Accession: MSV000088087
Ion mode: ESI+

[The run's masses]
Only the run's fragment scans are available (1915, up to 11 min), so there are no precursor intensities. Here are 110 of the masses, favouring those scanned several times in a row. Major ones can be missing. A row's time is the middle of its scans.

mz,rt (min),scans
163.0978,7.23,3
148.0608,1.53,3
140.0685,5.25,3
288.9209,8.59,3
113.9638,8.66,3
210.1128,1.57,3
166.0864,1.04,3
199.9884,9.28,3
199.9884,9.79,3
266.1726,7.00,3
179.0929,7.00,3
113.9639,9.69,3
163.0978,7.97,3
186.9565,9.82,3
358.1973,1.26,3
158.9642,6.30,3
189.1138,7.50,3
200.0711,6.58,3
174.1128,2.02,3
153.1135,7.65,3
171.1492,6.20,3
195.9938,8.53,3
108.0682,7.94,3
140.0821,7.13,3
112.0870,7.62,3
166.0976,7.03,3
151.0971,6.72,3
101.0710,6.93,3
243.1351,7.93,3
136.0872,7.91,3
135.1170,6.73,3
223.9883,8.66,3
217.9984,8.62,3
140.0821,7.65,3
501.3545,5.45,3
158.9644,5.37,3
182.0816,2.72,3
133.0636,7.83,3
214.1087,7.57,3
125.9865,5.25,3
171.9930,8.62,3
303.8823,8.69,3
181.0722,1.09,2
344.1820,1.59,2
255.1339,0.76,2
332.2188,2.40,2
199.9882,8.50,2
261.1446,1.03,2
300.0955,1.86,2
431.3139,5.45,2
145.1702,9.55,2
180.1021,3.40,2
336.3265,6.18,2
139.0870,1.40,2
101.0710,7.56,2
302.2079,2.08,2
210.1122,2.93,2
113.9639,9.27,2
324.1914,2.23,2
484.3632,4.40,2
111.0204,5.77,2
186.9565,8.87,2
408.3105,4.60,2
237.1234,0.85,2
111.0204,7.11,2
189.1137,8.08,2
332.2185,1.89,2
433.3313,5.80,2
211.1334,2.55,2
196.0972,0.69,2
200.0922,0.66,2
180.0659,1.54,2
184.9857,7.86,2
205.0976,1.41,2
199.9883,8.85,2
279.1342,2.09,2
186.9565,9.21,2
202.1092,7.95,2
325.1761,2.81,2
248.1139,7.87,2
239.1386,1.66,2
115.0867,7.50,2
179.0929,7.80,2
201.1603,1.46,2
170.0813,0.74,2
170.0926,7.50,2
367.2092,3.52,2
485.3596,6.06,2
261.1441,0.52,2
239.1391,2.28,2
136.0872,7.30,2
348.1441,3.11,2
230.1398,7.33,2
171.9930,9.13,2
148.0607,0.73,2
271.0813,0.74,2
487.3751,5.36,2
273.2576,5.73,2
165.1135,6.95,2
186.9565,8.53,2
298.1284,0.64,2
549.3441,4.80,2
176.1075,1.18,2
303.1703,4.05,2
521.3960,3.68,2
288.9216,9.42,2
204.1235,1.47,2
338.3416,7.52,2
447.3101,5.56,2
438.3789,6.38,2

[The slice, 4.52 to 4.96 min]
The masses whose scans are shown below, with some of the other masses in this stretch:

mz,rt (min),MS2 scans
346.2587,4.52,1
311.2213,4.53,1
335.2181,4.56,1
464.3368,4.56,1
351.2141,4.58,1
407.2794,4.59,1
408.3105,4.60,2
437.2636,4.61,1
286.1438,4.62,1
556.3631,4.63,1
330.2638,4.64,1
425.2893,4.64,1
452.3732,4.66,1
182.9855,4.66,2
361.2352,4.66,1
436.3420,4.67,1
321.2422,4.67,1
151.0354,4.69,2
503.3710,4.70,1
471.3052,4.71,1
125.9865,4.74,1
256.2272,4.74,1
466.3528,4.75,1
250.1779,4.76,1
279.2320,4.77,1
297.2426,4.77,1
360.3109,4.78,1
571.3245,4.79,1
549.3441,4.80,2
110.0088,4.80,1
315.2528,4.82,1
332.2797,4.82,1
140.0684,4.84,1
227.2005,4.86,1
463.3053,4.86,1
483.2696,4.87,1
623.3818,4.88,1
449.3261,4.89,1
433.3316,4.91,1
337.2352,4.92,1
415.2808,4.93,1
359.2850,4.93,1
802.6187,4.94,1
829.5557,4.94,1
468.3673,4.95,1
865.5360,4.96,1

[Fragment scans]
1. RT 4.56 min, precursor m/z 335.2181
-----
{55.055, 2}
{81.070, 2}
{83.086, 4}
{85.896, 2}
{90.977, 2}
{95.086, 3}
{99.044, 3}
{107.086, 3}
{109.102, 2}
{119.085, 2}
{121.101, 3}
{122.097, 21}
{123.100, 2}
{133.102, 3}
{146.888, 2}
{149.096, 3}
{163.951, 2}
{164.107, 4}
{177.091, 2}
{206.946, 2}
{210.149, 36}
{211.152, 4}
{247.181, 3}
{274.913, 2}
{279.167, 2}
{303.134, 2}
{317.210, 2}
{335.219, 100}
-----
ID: Tentative composition C18H32NaO4+. A better scan would help confirm this.

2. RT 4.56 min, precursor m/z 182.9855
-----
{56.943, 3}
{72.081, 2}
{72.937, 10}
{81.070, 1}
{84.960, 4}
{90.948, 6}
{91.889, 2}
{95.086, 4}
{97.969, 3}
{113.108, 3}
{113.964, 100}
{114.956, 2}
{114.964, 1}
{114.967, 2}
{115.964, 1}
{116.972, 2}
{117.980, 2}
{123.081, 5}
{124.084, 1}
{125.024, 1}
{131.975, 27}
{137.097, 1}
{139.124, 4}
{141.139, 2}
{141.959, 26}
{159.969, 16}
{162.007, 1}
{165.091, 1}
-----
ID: Reads as inorganic or metal-containing ion. (p = 0.80)

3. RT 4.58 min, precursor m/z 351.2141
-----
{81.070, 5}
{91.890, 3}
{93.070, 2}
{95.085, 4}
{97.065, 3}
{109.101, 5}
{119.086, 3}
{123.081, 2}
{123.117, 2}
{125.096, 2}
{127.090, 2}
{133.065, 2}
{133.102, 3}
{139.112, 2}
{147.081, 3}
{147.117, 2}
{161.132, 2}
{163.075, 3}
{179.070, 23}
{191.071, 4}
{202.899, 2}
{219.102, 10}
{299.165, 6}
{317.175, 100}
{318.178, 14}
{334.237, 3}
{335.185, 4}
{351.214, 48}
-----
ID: Tentative composition C18H32NaO5+.

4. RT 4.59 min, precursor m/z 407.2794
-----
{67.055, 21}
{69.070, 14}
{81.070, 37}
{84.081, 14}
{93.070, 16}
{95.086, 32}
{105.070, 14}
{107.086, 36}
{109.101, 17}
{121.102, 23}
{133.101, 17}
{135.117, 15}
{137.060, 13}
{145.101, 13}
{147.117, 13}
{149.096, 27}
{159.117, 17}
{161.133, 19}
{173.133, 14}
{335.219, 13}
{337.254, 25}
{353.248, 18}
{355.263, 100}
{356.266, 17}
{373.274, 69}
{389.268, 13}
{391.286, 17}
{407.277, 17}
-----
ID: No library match. No confident formula. Precursor loses 3 H2O to 353.248. Fragments with one fitting formula: 173.133 C13H17+, 161.133 C12H17+, 159.117 C12H15+, 149.096 C10H13O+, 147.117 C11H15+, 145.101 C11H13+, 137.060 C8H9O2+, 135.117 C10H15+, 133.101 C10H13+, 121.102 C9H13+, 109.101 C8H13+, 107.086 C8H11+, 105.070 C8H9+, 95.086 C7H11+, 93.070 C7H9+, 84.081 C5H10N+, 81.070 C6H9+, 69.070 C5H9+, 67.055 C5H7+.

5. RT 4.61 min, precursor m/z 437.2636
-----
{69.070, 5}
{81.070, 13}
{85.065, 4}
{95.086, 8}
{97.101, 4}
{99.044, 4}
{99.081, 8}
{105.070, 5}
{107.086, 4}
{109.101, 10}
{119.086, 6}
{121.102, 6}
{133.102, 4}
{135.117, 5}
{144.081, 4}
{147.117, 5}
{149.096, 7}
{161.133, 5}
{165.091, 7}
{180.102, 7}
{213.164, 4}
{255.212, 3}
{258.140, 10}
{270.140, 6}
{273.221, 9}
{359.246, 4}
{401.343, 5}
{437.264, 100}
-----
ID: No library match. Candidate ion formulas, none certain: C23H37N2O6+, score 0.10. Fragments with one fitting formula: 165.091 C10H13O2+, 161.133 C12H17+, 149.096 C10H13O+, 147.117 C11H15+, 144.081 C10H10N+, 135.117 C10H15+, 133.102 C10H13+, 121.102 C9H13+, 119.086 C9H11+, 109.101 C8H13+, 107.086 C8H11+, 105.070 C8H9+, 99.081 C6H11O+, 99.044 C5H7O2+, 97.101 C7H13+, 95.086 C7H11+, 85.065 C5H9O+, 81.070 C6H9+, 69.070 C5H9+.

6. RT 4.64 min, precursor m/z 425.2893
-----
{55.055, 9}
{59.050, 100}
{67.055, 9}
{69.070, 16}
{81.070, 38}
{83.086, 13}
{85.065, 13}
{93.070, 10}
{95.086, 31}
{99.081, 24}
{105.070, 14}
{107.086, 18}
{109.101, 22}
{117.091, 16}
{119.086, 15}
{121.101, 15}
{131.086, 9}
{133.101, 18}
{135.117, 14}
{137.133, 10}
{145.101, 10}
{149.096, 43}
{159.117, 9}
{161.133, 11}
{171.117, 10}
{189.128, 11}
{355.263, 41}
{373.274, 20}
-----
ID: Tentative composition C24H41O6+. (p = 0.85).
Fragment ions:
- 55.055 C4H7+
- 59.050 C3H7O+
- 67.055 C5H7+
- 69.070 C5H9+
- 81.070 C6H9+
- 83.086 C6H11+
- 85.065 C5H9O+
- 93.070 C7H9+
- 95.086 C7H11+
- 99.081 C6H11O+
- 105.070 C8H9+
- 107.086 C8H11+
- 109.101 C8H13+
- 117.091 C6H13O2+
- 119.086 C9H11+
- 121.101 C9H13+
- 131.086 C10H11+
- 133.101 C10H13+
- 135.117 C10H15+
- 137.133 C10H17+
- 145.101 C11H13+
- 149.096 C10H13O+
- 159.117 C12H15+
- 161.133 C12H17+
- 171.117 C13H15+
- 189.128 C13H17O+

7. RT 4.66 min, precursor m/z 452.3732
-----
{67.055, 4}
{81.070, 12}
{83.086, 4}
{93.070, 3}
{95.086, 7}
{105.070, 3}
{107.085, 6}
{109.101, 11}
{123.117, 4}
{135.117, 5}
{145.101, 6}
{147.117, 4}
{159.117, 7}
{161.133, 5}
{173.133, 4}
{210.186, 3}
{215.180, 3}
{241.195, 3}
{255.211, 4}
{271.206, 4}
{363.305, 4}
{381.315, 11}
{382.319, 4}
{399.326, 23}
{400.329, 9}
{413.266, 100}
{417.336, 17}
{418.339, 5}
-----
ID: Tentative composition C27H50NO4+. Some main peaks are unassigned, so the spectrum may be mixed.

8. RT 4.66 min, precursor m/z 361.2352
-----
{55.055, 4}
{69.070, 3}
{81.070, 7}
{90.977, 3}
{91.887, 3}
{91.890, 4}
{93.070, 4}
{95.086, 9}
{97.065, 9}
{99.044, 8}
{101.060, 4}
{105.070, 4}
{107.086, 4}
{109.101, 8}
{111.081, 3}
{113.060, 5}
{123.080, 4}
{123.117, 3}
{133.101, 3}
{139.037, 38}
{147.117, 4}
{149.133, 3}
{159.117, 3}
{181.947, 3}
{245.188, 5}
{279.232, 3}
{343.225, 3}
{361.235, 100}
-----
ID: A weak lead: FA 20:3;O2, C20H34O4, [M+Na]+. (p = 0.51).
Fragment ions:
- 55.055 C4H7+
- 69.070 C5H9+
- 81.070 C6H9+
- 93.070 C7H9+
- 95.086 C7H11+
- 97.065 C6H9O+
- 99.044 C5H7O2+
- 101.060 C5H9O2+
- 105.070 C8H9+
- 107.086 C8H11+
- 109.101 C8H13+
- 111.081 C7H11O+
- 113.060 C6H9O2+
- 123.080 C8H11O+
- 123.117 C9H15+
- 133.101 C10H13+
- 139.037 C5H8NaO3+
- 147.117 C11H15+
- 149.133 C11H17+
- 159.117 C12H15+
- 245.188 C15H26NaO+
- 279.232 C18H31O2+ (loss of C2H3NaO2)
- 343.225 C20H32NaO3+ (loss of H2O)
- 361.235 C20H34NaO4+ (precursor)

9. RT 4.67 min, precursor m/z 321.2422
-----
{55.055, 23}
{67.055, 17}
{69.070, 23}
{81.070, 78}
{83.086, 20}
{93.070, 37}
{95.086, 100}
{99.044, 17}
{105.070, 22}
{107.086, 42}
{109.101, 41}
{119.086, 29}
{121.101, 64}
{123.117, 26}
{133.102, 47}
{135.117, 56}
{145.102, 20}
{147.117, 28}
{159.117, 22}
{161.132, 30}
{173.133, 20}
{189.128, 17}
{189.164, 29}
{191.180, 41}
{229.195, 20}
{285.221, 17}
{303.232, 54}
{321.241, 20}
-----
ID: C20H33O3+; most likely C20H32O3 as [M+H]+. No structure assigned. (p = 0.82).
Fragment ions:
- 55.055 C4H7+
- 67.055 C5H7+
- 69.070 C5H9+
- 81.070 C6H9+
- 83.086 C6H11+
- 93.070 C7H9+
- 95.086 C7H11+
- 99.044 C5H7O2+
- 105.070 C8H9+
- 107.086 C8H11+
- 109.101 C8H13+
- 119.086 C9H11+
- 121.101 C9H13+
- 123.117 C9H15+
- 133.102 C10H13+
- 135.117 C10H15+
- 145.102 C11H13+
- 147.117 C11H15+
- 159.117 C12H15+
- 161.132 C12H17+
- 173.133 C13H17+
- 189.128 C13H17O+
- 189.164 C14H21+
- 191.180 C14H23+
- 229.195 C17H25+ (loss of C3H8O3)
- 285.221 C20H29O+ (loss of 2 H2O)
- 303.232 C20H31O2+ (loss of H2O)
- 321.241 C20H33O3+ (precursor)

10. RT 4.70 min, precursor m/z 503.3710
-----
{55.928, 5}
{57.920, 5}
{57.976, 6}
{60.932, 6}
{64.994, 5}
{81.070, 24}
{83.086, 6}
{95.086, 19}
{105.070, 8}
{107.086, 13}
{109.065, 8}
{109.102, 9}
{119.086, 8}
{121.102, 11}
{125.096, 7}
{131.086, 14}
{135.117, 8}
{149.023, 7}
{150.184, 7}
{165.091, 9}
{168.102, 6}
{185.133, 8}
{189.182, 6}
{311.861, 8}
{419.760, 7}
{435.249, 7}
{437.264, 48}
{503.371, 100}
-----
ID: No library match. No confident formula. Fragments with one fitting formula: 168.102 C9H14NO2+, 135.117 C10H15+, 131.086 C10H11+, 125.096 C8H13O+, 121.102 C9H13+, 119.086 C9H11+, 109.102 C8H13+, 109.065 C7H9O+, 107.086 C8H11+, 105.070 C8H9+, 95.086 C7H11+, 83.086 C6H11+, 81.070 C6H9+.

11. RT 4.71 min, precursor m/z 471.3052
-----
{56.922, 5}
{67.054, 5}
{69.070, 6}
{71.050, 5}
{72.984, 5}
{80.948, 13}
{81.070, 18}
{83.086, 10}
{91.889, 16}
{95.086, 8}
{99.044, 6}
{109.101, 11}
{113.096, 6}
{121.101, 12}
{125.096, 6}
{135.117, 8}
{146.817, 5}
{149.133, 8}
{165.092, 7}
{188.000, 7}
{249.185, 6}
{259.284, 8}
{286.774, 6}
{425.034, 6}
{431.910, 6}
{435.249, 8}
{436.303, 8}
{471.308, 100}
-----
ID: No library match. No confident formula. Fragments with one fitting formula: 165.092 C10H13O2+, 149.133 C11H17+, 135.117 C10H15+, 125.096 C8H13O+, 121.101 C9H13+, 113.096 C7H13O+, 109.101 C8H13+, 99.044 C5H7O2+, 95.086 C7H11+, 83.086 C6H11+, 81.070 C6H9+, 71.050 C4H7O+, 69.070 C5H9+, 67.054 C5H7+.

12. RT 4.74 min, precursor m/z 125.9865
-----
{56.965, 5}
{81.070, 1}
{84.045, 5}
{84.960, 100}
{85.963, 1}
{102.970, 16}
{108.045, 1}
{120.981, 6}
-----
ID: Probably not a sample metabolite as such: calcium adduct ion, CaC3H4NO2+. (p = 0.65)

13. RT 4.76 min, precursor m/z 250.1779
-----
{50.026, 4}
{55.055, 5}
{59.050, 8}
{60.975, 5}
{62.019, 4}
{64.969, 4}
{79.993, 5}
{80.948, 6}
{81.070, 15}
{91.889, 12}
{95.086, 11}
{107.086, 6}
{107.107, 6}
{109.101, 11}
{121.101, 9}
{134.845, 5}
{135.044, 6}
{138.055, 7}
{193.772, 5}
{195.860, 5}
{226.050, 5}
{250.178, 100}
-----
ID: Composition C13H25NNaO2+; not identified further. This ion alone may not settle the call.

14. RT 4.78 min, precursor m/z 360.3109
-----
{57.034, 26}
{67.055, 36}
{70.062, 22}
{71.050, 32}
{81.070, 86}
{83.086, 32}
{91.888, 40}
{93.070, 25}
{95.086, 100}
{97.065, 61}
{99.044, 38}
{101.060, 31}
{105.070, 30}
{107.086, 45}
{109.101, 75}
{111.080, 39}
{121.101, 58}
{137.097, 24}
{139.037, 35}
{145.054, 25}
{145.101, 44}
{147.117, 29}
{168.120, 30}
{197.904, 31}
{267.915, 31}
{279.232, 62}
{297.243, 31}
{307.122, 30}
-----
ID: Tentative composition C20H42NO4+. (p = 0.76).
Fragment ions:
- 57.034 C3H5O+
- 67.055 C5H7+
- 71.050 C4H7O+
- 81.070 C6H9+
- 83.086 C6H11+
- 93.070 C7H9+
- 95.086 C7H11+
- 97.065 C6H9O+
- 99.044 C5H7O2+
- 101.060 C5H9O2+
- 105.070 C8H9+
- 107.086 C8H11+
- 109.101 C8H13+
- 111.080 C7H11O+
- 121.101 C9H13+
- 137.097 C9H13O+
- 145.101 C11H13+
- 147.117 C11H15+
- 279.232 C18H31O2+
- 297.243 C18H33O3+

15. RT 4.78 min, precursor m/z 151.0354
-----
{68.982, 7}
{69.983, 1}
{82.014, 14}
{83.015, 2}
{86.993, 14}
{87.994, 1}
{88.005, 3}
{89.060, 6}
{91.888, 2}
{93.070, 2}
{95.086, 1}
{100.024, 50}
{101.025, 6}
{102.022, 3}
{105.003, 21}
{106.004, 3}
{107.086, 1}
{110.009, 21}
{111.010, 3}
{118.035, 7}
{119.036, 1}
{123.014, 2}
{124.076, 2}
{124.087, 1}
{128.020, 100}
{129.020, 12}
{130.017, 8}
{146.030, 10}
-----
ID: Probably not a sample metabolite as such: magnesium adduct ion, MgC5H7N2O2+. (p = 0.79)

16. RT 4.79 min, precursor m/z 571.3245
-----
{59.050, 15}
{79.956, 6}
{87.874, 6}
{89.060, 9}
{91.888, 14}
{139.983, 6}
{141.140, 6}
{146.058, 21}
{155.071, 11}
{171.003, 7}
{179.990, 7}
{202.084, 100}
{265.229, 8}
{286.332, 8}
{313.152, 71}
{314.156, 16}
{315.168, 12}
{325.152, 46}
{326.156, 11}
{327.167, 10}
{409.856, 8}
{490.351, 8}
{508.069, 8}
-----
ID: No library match. No confident formula. Fragments with one fitting formula: 155.071 C8H11O3+, 89.060 C4H9O2+, 59.050 C3H7O+.

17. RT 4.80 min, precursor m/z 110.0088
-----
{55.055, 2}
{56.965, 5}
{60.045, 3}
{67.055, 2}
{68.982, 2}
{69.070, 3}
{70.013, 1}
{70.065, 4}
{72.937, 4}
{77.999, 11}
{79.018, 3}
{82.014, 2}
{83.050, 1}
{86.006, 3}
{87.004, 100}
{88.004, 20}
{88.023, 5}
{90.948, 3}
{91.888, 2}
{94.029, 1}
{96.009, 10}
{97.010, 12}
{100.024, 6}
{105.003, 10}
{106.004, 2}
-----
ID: Probably not a sample metabolite as such: magnesium adduct ion, MgC3H4NO2+. (p = 0.94)

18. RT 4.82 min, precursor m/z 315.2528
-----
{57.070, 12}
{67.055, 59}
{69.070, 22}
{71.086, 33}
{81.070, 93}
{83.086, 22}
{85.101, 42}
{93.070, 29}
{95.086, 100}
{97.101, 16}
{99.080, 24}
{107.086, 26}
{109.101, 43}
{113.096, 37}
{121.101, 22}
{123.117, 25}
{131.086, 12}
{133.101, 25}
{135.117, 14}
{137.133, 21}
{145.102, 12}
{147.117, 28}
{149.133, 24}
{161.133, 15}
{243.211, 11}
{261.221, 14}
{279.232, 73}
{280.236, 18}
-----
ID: C18H35O4+; most likely C18H34O4 as [M+H]+. No structure assigned. (p = 0.93). Class: Fatty Acyls.
Fragment ions:
- 57.070 C4H9+
- 67.055 C5H7+
- 69.070 C5H9+
- 71.086 C5H11+
- 81.070 C6H9+
- 83.086 C6H11+
- 85.101 C6H13+
- 93.070 C7H9+
- 95.086 C7H11+
- 97.101 C7H13+
- 99.080 C6H11O+
- 107.086 C8H11+
- 109.101 C8H13+
- 113.096 C7H13O+
- 121.101 C9H13+
- 123.117 C9H15+
- 131.086 C10H11+
- 133.101 C10H13+
- 135.117 C10H15+
- 137.133 C10H17+
- 145.102 C11H13+
- 147.117 C11H15+
- 149.133 C11H17+
- 161.133 C12H17+
- 243.211 C18H27+
- 261.221 C18H29O+ (loss of 3 H2O)
- 279.232 C18H31O2+ (loss of 2 H2O)

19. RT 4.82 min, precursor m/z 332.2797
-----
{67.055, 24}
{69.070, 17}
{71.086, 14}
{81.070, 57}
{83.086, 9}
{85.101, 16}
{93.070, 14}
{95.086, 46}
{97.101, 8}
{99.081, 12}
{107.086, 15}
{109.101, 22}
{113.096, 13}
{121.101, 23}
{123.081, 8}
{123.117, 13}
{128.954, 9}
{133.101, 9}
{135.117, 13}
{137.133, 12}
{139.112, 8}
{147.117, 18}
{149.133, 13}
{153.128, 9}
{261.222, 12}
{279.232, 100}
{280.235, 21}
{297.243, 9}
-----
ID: Elutes with scan 18, and the two masses fit one molecule, C18H34O4, as [M+H]+ there and [M+NH4]+ here. The ion is then C18H38NO4+.
Fragment ions:
- 67.055 C5H7+
- 69.070 C5H9+
- 71.086 C5H11+
- 81.070 C6H9+
- 83.086 C6H11+
- 85.101 C6H13+
- 93.070 C7H9+
- 95.086 C7H11+
- 97.101 C7H13+
- 99.081 C6H11O+
- 107.086 C8H11+
- 109.101 C8H13+
- 113.096 C7H13O+
- 121.101 C9H13+
- 123.081 C8H11O+
- 123.117 C9H15+
- 133.101 C10H13+
- 135.117 C10H15+
- 137.133 C10H17+
- 139.112 C9H15O+
- 147.117 C11H15+
- 149.133 C11H17+
- 153.128 C10H17O+
- 261.222 C18H29O+
- 279.232 C18H31O2+ (loss of 2 H2O + NH3)
- 297.243 C18H33O3+ (loss of H2O + NH3)

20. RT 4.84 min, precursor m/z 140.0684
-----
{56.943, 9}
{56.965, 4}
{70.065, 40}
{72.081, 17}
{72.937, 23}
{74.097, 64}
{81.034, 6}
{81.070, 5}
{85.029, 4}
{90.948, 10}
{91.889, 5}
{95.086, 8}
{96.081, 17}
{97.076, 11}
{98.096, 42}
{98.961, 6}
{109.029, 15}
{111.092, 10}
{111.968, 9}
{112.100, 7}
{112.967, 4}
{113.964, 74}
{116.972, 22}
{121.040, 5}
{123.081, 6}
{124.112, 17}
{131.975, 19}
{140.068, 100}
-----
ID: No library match. No confident formula. Fragments with one fitting formula: 72.081 C4H10N+, 70.065 C4H8N+.

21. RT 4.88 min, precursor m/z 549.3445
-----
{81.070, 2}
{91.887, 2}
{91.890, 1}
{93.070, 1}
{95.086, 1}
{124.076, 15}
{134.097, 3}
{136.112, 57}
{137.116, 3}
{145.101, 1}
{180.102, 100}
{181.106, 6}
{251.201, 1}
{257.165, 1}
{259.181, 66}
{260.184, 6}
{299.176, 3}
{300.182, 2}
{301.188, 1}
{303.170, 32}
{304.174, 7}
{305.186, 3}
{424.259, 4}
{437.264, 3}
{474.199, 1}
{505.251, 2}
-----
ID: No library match. No confident formula. Fragments with one fitting formula: 136.112 C9H14N+, 124.076 C7H10NO+.

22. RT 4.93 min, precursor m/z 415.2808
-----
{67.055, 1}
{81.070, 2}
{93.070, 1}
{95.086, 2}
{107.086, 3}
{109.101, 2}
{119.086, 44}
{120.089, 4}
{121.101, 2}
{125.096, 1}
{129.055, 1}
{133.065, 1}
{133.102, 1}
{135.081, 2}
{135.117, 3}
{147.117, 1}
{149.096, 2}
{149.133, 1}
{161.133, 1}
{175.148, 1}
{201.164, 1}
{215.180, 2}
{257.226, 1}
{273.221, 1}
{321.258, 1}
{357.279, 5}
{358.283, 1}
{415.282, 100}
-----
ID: [M+Na]+ of C24H40O4; best candidate, uncertain: Deoxycholic acid, CC(CCC(=O)O)C1CCC2C3CCC4CC(O)CCC4(C)C3CC(O)C12C. (p = 0.64).
Fragment ions:
- 81.070 C6H9+
- 95.086 C7H11+
- 107.086 C8H11+
- 119.086 C9H11+
- 135.081 C9H11O+
- 135.117 C10H15+
- 149.096 C10H13O+
- 215.180 C16H23+
- 357.279 C24H37O2+
- 415.282 C24H40NaO4+ (precursor)
Ranked candidates for C24H40O4 [M+Na]+:
- Deoxycholic acid, CC(CCC(=O)O)C1CCC2C3CCC4CC(O)CCC4(C)C3CC(O)C12C: 0.64
- something else: 0.36

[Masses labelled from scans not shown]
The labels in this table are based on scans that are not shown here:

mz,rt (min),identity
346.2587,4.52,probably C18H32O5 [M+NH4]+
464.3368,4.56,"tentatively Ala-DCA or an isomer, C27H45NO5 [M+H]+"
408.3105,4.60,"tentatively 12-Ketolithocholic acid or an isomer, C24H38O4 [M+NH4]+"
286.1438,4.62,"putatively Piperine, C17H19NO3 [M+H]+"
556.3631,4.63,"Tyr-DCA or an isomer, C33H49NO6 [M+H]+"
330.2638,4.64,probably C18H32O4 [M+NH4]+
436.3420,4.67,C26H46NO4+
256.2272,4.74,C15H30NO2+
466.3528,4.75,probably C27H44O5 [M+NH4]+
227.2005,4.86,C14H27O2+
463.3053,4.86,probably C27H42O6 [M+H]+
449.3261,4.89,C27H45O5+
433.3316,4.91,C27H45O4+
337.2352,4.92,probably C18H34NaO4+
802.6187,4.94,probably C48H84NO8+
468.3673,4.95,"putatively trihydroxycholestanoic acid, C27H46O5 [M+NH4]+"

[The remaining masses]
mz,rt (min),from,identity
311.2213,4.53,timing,probably [M+H-H2O]+ of the molecule that gives 346.2587 (C18H32O5)
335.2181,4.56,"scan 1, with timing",probably [M+Na]+ of the molecule that gives 330.2638 (C18H32O4)
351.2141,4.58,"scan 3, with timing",probably [M+Na]+ of the molecule that gives 346.2587 (C18H32O5)
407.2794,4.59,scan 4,no label
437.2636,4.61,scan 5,no label
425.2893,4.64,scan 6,tentatively C24H41O6+
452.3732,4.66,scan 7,tentatively C27H50NO4+ (the spectrum may be mixed)
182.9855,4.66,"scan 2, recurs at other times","probably an inorganic or metal-containing ion (perhaps background, or a peak's tail)"
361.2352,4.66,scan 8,"tentatively FA 20:3;O2, C20H34O4 [M+Na]+"
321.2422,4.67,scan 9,probably C20H32O3 [M+H]+
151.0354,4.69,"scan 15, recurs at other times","probably a magnesium adduct ion (perhaps background, or a peak's tail)"
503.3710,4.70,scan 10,no label
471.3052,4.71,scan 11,no label
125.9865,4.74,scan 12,probably a calcium adduct ion
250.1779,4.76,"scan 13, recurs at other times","probably C13H25NNaO2+ (perhaps background, or a peak's tail)"
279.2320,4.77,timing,probably [M+H-2H2O]+ of the molecule that gives 315.2528 (C18H34O4)
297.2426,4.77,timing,probably [M+H-H2O]+ of the molecule that gives 315.2528 (C18H34O4)
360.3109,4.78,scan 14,tentatively C20H42NO4+
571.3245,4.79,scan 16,no label
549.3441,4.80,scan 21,no label
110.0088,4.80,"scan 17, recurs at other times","probably a magnesium adduct ion (perhaps background, or a peak's tail)"
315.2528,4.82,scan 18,probably C18H34O4 [M+H]+
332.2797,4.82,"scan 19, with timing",probably [M+NH4]+ of the molecule that gives 315.2528 (C18H34O4)
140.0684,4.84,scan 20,no label
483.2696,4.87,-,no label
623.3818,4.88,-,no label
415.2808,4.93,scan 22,"tentatively Deoxycholic acid, C24H40O4 [M+Na]+"
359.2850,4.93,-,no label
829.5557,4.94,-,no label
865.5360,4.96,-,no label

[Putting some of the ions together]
- At 4.52 min, 3 masses probably come from one molecule, C18H32O5: 346.2587 [M+NH4]+, 351.2141 [M+Na]+ and 311.2213 [M+H-H2O]+.
- At 4.64 min, 2 masses probably come from one molecule, C18H32O4: 330.2638 [M+NH4]+ and 335.2181 [M+Na]+.
- At 4.82 min, 4 masses probably come from one molecule, C18H34O4: 315.2528 [M+H]+, 332.2797 [M+NH4]+, 297.2426 [M+H-H2O]+ and 279.2320 [M+H-2H2O]+.